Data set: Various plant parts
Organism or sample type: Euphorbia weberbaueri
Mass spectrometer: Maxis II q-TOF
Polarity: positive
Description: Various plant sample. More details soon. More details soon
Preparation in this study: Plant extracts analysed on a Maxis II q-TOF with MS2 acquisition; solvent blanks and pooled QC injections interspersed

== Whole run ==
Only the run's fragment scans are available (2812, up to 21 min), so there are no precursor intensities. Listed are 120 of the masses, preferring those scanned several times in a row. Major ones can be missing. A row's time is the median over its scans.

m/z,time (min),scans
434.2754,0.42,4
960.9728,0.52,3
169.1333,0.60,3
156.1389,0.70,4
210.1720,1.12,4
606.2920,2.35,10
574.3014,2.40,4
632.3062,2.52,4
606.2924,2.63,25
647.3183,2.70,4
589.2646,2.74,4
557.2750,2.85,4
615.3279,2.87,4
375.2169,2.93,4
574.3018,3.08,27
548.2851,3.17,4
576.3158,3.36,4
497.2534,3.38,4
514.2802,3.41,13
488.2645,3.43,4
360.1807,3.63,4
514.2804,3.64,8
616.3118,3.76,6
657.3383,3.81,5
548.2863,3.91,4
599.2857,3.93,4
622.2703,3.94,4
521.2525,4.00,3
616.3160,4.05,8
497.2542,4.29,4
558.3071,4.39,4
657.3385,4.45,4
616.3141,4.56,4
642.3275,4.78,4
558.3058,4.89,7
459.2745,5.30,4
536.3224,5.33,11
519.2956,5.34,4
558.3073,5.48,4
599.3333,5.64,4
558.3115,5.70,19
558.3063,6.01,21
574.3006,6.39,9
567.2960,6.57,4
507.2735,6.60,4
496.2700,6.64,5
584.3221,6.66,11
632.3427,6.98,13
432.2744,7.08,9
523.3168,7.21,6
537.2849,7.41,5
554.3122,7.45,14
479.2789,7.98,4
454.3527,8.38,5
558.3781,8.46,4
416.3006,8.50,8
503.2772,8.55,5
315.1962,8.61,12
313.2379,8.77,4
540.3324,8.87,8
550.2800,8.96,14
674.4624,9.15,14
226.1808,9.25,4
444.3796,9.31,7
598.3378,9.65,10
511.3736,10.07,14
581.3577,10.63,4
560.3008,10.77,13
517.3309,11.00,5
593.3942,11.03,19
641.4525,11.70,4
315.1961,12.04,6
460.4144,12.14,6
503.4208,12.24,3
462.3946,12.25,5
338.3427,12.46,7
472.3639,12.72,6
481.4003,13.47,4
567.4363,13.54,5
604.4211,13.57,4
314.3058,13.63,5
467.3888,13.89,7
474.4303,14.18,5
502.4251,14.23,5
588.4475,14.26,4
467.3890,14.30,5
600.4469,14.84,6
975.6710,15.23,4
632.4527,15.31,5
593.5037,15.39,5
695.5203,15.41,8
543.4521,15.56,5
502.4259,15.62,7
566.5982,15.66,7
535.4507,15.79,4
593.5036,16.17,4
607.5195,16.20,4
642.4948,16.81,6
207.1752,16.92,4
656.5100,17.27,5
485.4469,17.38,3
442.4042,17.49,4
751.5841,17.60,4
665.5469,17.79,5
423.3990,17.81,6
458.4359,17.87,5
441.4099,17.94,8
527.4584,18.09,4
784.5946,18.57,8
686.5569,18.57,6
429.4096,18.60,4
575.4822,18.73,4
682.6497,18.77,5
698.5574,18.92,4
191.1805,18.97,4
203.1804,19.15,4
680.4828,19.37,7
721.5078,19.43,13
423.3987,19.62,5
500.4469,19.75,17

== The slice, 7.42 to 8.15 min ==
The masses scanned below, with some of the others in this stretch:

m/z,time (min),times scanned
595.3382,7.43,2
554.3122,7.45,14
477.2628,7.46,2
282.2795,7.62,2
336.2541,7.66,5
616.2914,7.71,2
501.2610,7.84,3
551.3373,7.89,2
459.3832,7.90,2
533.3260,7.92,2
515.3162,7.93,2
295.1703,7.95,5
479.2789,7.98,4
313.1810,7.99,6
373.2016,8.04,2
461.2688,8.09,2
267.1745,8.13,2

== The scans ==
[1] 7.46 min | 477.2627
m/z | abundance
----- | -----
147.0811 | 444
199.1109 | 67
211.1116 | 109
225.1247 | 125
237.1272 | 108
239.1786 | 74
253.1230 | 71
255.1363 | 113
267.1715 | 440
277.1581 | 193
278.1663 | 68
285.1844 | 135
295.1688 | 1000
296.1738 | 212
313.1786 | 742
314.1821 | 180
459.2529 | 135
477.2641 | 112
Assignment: Precursor loses H2O to 459.2529. Tentative formulas, best first: C23H42O8P+, score 0.70. If right, neutral C23H41O8P, [M+H]+. Under C23H42O8P+: peaks explained: 459.2529 C23H40O7P+, 285.1844 C12H30O5P+, 277.1581 C13H26O4P+, 267.1715 C12H28O4P+, 253.1230 C17H17O2+, 211.1116 C15H15O+, 147.0811 C10H11O+. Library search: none.

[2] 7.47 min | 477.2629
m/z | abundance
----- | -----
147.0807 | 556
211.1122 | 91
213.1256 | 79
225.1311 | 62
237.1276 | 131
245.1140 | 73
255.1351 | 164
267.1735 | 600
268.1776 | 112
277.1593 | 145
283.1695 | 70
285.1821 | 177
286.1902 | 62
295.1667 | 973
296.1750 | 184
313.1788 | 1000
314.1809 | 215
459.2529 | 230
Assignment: Precursor loses H2O to 459.2529. No formula scored well. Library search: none.

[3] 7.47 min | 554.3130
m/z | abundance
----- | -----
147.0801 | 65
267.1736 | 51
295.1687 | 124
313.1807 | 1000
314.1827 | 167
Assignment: C32H44NO7+; most likely C32H40O7 as [M+NH4]+. No structure assigned.
Peaks: 147.0801 C10H11O+; 267.1736 C19H23O+; 295.1687 C20H23O2+; 313.1807 C20H25O3+

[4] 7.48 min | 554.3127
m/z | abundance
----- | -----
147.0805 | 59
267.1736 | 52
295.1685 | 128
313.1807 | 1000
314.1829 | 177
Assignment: C32H44NO7+; most likely C32H40O7 as [M+NH4]+. No structure assigned.
Peaks: 147.0805 C10H11O+; 267.1736 C19H23O+; 295.1685 C20H23O2+; 313.1807 C20H25O3+

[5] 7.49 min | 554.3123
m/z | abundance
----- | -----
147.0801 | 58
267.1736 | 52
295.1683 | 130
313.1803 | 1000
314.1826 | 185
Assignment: C32H44NO7+; most likely C32H40O7 as [M+NH4]+. No structure assigned.
Peaks: 147.0801 C10H11O+; 267.1736 C19H23O+; 295.1683 C20H23O2+; 313.1803 C20H25O3+

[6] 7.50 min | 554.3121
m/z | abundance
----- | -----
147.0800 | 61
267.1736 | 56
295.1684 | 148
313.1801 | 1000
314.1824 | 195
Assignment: C32H44NO7+; most likely C32H40O7 as [M+NH4]+. No structure assigned.
Peaks: 147.0800 C10H11O+; 267.1736 C19H23O+; 295.1684 C20H23O2+; 313.1801 C20H25O3+

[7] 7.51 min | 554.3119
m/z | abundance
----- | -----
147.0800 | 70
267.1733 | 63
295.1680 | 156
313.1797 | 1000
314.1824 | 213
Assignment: C32H44NO7+; most likely C32H40O7 as [M+NH4]+. No structure assigned.
Peaks: 147.0800 C10H11O+; 267.1733 C19H23O+; 295.1680 C20H23O2+; 313.1797 C20H25O3+

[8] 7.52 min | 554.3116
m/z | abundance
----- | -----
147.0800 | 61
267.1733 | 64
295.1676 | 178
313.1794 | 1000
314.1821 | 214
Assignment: C32H44NO7+; most likely C32H40O7 as [M+NH4]+. No structure assigned.
Peaks: 147.0800 C10H11O+; 267.1733 C19H23O+; 295.1676 C20H23O2+; 313.1794 C20H25O3+

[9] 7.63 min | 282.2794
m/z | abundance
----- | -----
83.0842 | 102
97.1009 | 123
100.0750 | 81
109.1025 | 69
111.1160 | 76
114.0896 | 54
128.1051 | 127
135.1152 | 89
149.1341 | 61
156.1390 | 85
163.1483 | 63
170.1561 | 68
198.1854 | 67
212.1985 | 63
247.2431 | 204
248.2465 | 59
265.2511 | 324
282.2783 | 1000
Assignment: C18H36NO+; most likely C18H35NO as [M+H]+. No structure assigned. Class: Fatty Acyls.
Peaks: 83.0842 C6H11+; 97.1009 C7H13+; 100.0750 C5H10NO+; 109.1025 C8H13+; 111.1160 C8H15+; 114.0896 C6H12NO+; 128.1051 C7H14NO+; 135.1152 C10H15+; 156.1390 C9H18NO+; 198.1854 C12H24NO+ loss of C6H12; 212.1985 C13H26NO+ loss of C5H10; 247.2431 C18H31+ loss of H2O + NH3; 265.2511 C18H33O+ loss of NH3; 282.2783 precursor

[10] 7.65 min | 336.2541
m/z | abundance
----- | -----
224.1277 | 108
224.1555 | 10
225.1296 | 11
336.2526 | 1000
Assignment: Ion formula C20H34NO3+; adduct and structure open.
Peaks: 224.1277 C12H18NO3+; 336.2526 precursor

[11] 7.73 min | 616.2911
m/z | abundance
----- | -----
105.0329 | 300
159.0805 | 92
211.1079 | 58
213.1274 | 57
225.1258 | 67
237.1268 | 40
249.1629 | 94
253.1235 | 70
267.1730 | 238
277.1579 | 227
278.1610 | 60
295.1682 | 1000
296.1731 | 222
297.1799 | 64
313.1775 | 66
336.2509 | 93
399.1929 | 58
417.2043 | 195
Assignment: C36H42NO8+; most likely C36H38O8 as [M+NH4]+. No structure assigned. Class: Prenol lipids.
Peaks: 105.0329 C7H5O+; 159.0805 C11H11O+; 213.1274 C15H17O+; 225.1258 C16H17O+; 237.1268 C17H17O+; 249.1629 C19H21+; 253.1235 C17H17O2+; 267.1730 C19H23O+; 277.1579 C20H21O+; 295.1682 C20H23O2+; 313.1775 C20H25O3+; 336.2509 C20H34NO3+; 399.1929 C27H27O3+; 417.2043 C27H29O4+

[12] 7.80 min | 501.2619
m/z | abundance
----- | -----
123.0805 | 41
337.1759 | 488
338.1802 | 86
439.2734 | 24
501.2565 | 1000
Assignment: Best ion formula, uncertain: C30H38NaO5+. Class: Prenol lipids. Another ion of the same compound would help confirm this.
Peaks: 123.0805 C8H11O+; 501.2565 precursor

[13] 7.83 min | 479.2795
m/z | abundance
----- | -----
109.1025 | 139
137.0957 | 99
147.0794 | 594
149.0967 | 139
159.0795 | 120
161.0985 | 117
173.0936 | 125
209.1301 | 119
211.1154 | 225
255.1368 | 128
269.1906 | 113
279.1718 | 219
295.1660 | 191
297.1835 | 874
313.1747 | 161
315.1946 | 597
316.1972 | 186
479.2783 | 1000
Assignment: Best ion formula, uncertain: C30H39O5+. Class: Prenol lipids. A better scan would help confirm this.
Peaks: 109.1025 C8H13+; 137.0957 C9H13O+; 147.0794 C10H11O+; 149.0967 C10H13O+; 159.0795 C11H11O+; 209.1301 C16H17+; 255.1368 C17H19O2+; 269.1906 C19H25O+; 279.1718 C20H23O+; 295.1660 C20H23O2+; 297.1835 C20H25O2+; 315.1946 C20H27O3+; 479.2783 precursor

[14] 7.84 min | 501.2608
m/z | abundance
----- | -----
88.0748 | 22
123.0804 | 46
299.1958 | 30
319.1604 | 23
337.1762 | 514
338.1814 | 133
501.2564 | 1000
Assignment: Best ion formula, uncertain: C30H38NaO5+. Another ion of the same compound would help confirm this.
Peaks: 123.0804 C8H11O+; 299.1958 C18H28NaO2+; 501.2564 precursor

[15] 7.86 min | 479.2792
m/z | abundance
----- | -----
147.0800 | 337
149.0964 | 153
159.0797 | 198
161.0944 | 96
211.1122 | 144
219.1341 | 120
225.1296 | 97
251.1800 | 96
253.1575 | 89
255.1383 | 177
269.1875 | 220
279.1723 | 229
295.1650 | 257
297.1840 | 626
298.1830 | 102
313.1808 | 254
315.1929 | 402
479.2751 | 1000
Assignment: C30H39O5+; most likely C30H38O5 as [M+H]+. No structure assigned. Class: Prenol lipids. A better scan would help confirm this.
Peaks: 147.0800 C10H11O+; 149.0964 C10H13O+; 159.0797 C11H11O+; 161.0944 C11H13O+; 211.1122 C15H15O+; 225.1296 C16H17O+; 251.1800 C19H23+; 253.1575 C18H21O+; 255.1383 C17H19O2+; 269.1875 C19H25O+; 279.1723 C20H23O+; 297.1840 C20H25O2+; 313.1808 C20H25O3+; 315.1929 C20H27O3+; 479.2751 precursor

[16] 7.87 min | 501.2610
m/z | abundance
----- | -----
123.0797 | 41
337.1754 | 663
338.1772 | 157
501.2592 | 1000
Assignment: Best ion formula, uncertain: C30H38NaO5+. Another ion of the same compound would help confirm this.
Peaks: 123.0797 C8H11O+; 501.2592 precursor

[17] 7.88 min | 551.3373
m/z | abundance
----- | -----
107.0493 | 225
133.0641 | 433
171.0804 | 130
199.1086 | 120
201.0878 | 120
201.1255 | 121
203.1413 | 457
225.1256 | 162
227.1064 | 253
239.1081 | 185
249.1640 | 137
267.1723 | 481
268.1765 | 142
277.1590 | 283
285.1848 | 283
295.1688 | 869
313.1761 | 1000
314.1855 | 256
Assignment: Tentative formulas, best first: C27H52O9P+, score 0.56; C29H47N2O8+, score 0.08. If right, neutral C27H51O9P, [M+H]+. Under C27H52O9P+: fragments: 313.1761 C13H30O6P+, 249.1640 C19H21+, 239.1081 C16H15O2+, 203.1413 C14H19O+, 201.1255 C14H17O+, 201.0878 C6H18O5P+, 199.1086 C7H20O4P+, 171.0804 C12H11O+, 133.0641 C9H9O+, 107.0493 C7H7O+. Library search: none.

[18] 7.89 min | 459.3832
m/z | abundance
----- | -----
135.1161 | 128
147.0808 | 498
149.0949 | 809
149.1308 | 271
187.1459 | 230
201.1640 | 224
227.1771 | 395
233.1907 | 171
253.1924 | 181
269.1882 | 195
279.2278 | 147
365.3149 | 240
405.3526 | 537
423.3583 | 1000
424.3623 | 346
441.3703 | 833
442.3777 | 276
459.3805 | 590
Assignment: C30H51O3+; most likely C30H50O3 as [M+H]+. No structure assigned.
Peaks: 135.1161 C10H15+; 147.0808 C10H11O+; 149.0949 C10H13O+; 149.1308 C11H17+; 187.1459 C14H19+; 201.1640 C15H21+; 227.1771 C17H23+; 233.1907 C16H25O+; 405.3526 C30H45+ loss of 3 H2O; 423.3583 C30H47O+ loss of 2 H2O; 441.3703 C30H49O2+ loss of H2O; 459.3805 precursor

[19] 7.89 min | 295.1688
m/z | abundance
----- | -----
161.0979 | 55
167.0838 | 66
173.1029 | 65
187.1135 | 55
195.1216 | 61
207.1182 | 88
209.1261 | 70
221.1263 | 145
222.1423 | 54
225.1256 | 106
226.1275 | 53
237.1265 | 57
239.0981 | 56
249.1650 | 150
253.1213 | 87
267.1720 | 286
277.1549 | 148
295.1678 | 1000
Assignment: Best ion formula, uncertain: C20H23O2+.
Peaks: 167.0838 C13H11+; 187.1135 C13H15O+; 207.1182 C16H15+ loss of C4H8O2; 225.1256 C16H17O+ loss of C4H6O; 237.1265 C17H17O+ loss of C3H6O; 249.1650 C19H21+ loss of CH2O2; 253.1213 C17H17O2+ loss of C3H6; 267.1720 C19H23O+ loss of CO; 277.1549 C20H21O+ loss of H2O; 295.1678 precursor

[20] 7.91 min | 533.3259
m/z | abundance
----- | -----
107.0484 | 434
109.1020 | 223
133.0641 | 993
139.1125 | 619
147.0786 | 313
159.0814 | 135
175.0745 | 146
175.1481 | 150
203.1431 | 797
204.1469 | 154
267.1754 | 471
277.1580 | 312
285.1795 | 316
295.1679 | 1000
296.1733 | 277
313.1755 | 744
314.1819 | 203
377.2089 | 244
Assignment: Best ion formula, uncertain: C34H45O5+. A better scan would help confirm this.
Peaks: 107.0484 C7H7O+; 109.1020 C8H13+; 133.0641 C9H9O+; 139.1125 C9H15O+; 147.0786 C10H11O+; 159.0814 C11H11O+; 175.0745 C11H11O2+; 175.1481 C13H19+; 203.1431 C14H19O+; 267.1754 C19H23O+; 277.1580 C20H21O+; 295.1679 C20H23O2+; 313.1755 C20H25O3+; 377.2089 C25H29O3+

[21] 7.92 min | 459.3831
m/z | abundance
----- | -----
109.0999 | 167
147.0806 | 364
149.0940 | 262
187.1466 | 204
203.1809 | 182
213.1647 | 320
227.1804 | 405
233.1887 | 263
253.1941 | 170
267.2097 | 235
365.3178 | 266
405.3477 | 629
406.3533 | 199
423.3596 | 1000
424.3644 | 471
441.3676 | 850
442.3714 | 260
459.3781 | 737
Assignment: C30H51O3+; most likely C30H50O3 as [M+H]+. No structure assigned.
Peaks: 109.0999 C8H13+; 147.0806 C10H11O+; 149.0940 C10H13O+; 187.1466 C14H19+; 203.1809 C15H23+; 213.1647 C16H21+; 227.1804 C17H23+; 233.1887 C16H25O+; 365.3178 C27H41+; 405.3477 C30H45+ loss of 3 H2O; 423.3596 C30H47O+ loss of 2 H2O; 441.3676 C30H49O2+ loss of H2O; 459.3781 precursor

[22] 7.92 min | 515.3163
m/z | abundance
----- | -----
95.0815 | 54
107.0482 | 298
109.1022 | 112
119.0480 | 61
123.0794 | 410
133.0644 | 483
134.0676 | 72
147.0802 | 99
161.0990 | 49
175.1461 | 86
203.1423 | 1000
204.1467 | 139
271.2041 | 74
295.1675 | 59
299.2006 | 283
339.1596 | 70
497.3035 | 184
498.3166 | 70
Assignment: Best ion formula, uncertain: C34H43O4+. Another ion of the same compound would help confirm this.
Peaks: 107.0482 C7H7O+; 109.1022 C8H13+; 119.0480 C8H7O+; 123.0794 C8H11O+; 133.0644 C9H9O+; 147.0802 C10H11O+; 175.1461 C13H19+; 203.1423 C14H19O+; 271.2041 C19H27O+; 295.1675 C20H23O2+; 299.2006 C20H27O2+; 339.1596 C21H23O4+; 497.3035 C34H41O3+ loss of H2O

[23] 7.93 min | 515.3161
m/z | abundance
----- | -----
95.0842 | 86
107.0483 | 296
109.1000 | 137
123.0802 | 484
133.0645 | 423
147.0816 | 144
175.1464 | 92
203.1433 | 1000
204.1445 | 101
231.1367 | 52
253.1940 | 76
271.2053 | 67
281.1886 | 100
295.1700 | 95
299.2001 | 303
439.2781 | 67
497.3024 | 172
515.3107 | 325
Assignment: Best ion formula, uncertain: C34H43O4+. Another ion of the same compound would help confirm this.
Peaks: 95.0842 C7H11+; 107.0483 C7H7O+; 109.1000 C8H13+; 123.0802 C8H11O+; 133.0645 C9H9O+; 147.0816 C10H11O+; 175.1464 C13H19+; 203.1433 C14H19O+; 231.1367 C15H19O2+; 253.1940 C19H25+; 271.2053 C19H27O+; 281.1886 C20H25O+; 295.1700 C20H23O2+; 299.2001 C20H27O2+; 497.3024 C34H41O3+ loss of H2O; 515.3107 precursor

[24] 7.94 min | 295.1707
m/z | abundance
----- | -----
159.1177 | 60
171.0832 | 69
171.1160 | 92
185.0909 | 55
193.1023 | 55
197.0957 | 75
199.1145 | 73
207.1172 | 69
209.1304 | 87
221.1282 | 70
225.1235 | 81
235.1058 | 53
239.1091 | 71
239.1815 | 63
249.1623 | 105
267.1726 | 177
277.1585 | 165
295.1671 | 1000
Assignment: Best ion formula, uncertain: C20H23O2+.
Peaks: 159.1177 C12H15+; 171.1160 C13H15+; 193.1023 C15H13+; 197.0957 C14H13O+ loss of C6H10O; 207.1172 C16H15+ loss of C4H8O2; 209.1304 C16H17+ loss of C4H6O2; 239.1815 C18H23+ loss of C2O2; 249.1623 C19H21+ loss of CH2O2; 267.1726 C19H23O+ loss of CO; 277.1585 C20H21O+ loss of H2O; 295.1671 precursor

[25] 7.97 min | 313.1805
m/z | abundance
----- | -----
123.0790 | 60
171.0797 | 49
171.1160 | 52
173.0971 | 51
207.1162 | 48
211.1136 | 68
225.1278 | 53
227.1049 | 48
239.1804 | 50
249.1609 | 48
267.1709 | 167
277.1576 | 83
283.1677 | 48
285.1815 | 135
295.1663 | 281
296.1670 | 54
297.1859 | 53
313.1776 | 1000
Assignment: Best ion formula, uncertain: C20H25O3+.
Peaks: 123.0790 C8H11O+; 171.0797 C12H11O+; 171.1160 C13H15+; 173.0971 C12H13O+; 207.1162 C16H15+; 211.1136 C15H15O+; 225.1278 C16H17O+ loss of C4H8O2; 227.1049 C15H15O2+ loss of C5H10O; 239.1804 C18H23+ loss of C2H2O3; 249.1609 C19H21+ loss of CH2O2 + H2O; 267.1709 C19H23O+ loss of CH2O2; 277.1576 C20H21O+ loss of 2 H2O; 283.1677 C19H23O2+ loss of CH2O; 285.1815 C19H25O2+ loss of CO; 295.1663 C20H23O2+ loss of H2O; 313.1776 precursor

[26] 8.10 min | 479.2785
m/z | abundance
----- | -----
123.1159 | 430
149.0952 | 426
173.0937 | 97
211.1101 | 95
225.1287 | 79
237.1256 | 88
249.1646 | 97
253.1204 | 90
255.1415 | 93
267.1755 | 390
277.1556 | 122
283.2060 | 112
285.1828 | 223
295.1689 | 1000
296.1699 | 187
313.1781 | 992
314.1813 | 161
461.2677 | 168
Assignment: Best ion formula, uncertain: C30H39O5+. A better scan would help confirm this.
Peaks: 123.1159 C9H15+; 149.0952 C10H13O+; 173.0937 C12H13O+; 211.1101 C15H15O+; 225.1287 C16H17O+; 237.1256 C17H17O+; 249.1646 C19H21+; 253.1204 C17H17O2+; 267.1755 C19H23O+; 277.1556 C20H21O+; 283.2060 C20H27O+; 285.1828 C19H25O2+; 295.1689 C20H23O2+; 313.1781 C20H25O3+; 461.2677 C30H37O4+ loss of H2O

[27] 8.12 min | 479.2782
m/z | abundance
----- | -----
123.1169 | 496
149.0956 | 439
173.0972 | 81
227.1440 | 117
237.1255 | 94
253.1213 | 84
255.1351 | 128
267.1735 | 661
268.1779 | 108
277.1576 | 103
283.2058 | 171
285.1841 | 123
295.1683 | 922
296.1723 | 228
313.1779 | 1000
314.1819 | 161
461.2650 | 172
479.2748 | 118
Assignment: Best ion formula, uncertain: C30H39O5+. A better scan would help confirm this.
Peaks: 123.1169 C9H15+; 149.0956 C10H13O+; 173.0972 C12H13O+; 227.1440 C16H19O+; 237.1255 C17H17O+; 253.1213 C17H17O2+; 255.1351 C17H19O2+; 267.1735 C19H23O+; 277.1576 C20H21O+; 283.2058 C20H27O+; 285.1841 C19H25O2+; 295.1683 C20H23O2+; 313.1779 C20H25O3+; 461.2650 C30H37O4+ loss of H2O; 479.2748 precursor

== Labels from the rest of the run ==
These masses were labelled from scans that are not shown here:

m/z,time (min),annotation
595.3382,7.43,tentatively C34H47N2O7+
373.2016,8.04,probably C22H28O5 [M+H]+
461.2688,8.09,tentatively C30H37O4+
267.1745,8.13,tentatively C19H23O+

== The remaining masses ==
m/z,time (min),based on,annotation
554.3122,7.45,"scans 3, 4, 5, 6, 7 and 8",probably C32H40O7 [M+NH4]+
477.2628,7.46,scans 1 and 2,unknown
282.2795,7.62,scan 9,probably C18H35NO [M+H]+
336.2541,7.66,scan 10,C20H34NO3+
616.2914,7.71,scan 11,probably C36H38O8 [M+NH4]+
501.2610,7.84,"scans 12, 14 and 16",tentatively C30H38NaO5+
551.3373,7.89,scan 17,unknown
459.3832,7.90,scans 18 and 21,probably C30H50O3 [M+H]+
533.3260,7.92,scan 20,tentatively C34H45O5+
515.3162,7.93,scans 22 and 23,tentatively C34H43O4+
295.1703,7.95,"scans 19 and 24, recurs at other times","tentatively C20H23O2+ (perhaps background, or a peak's tail)"
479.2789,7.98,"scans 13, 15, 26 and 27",probably C30H38O5 [M+H]+
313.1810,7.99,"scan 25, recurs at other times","tentatively C20H25O3+ (perhaps background, or a peak's tail)"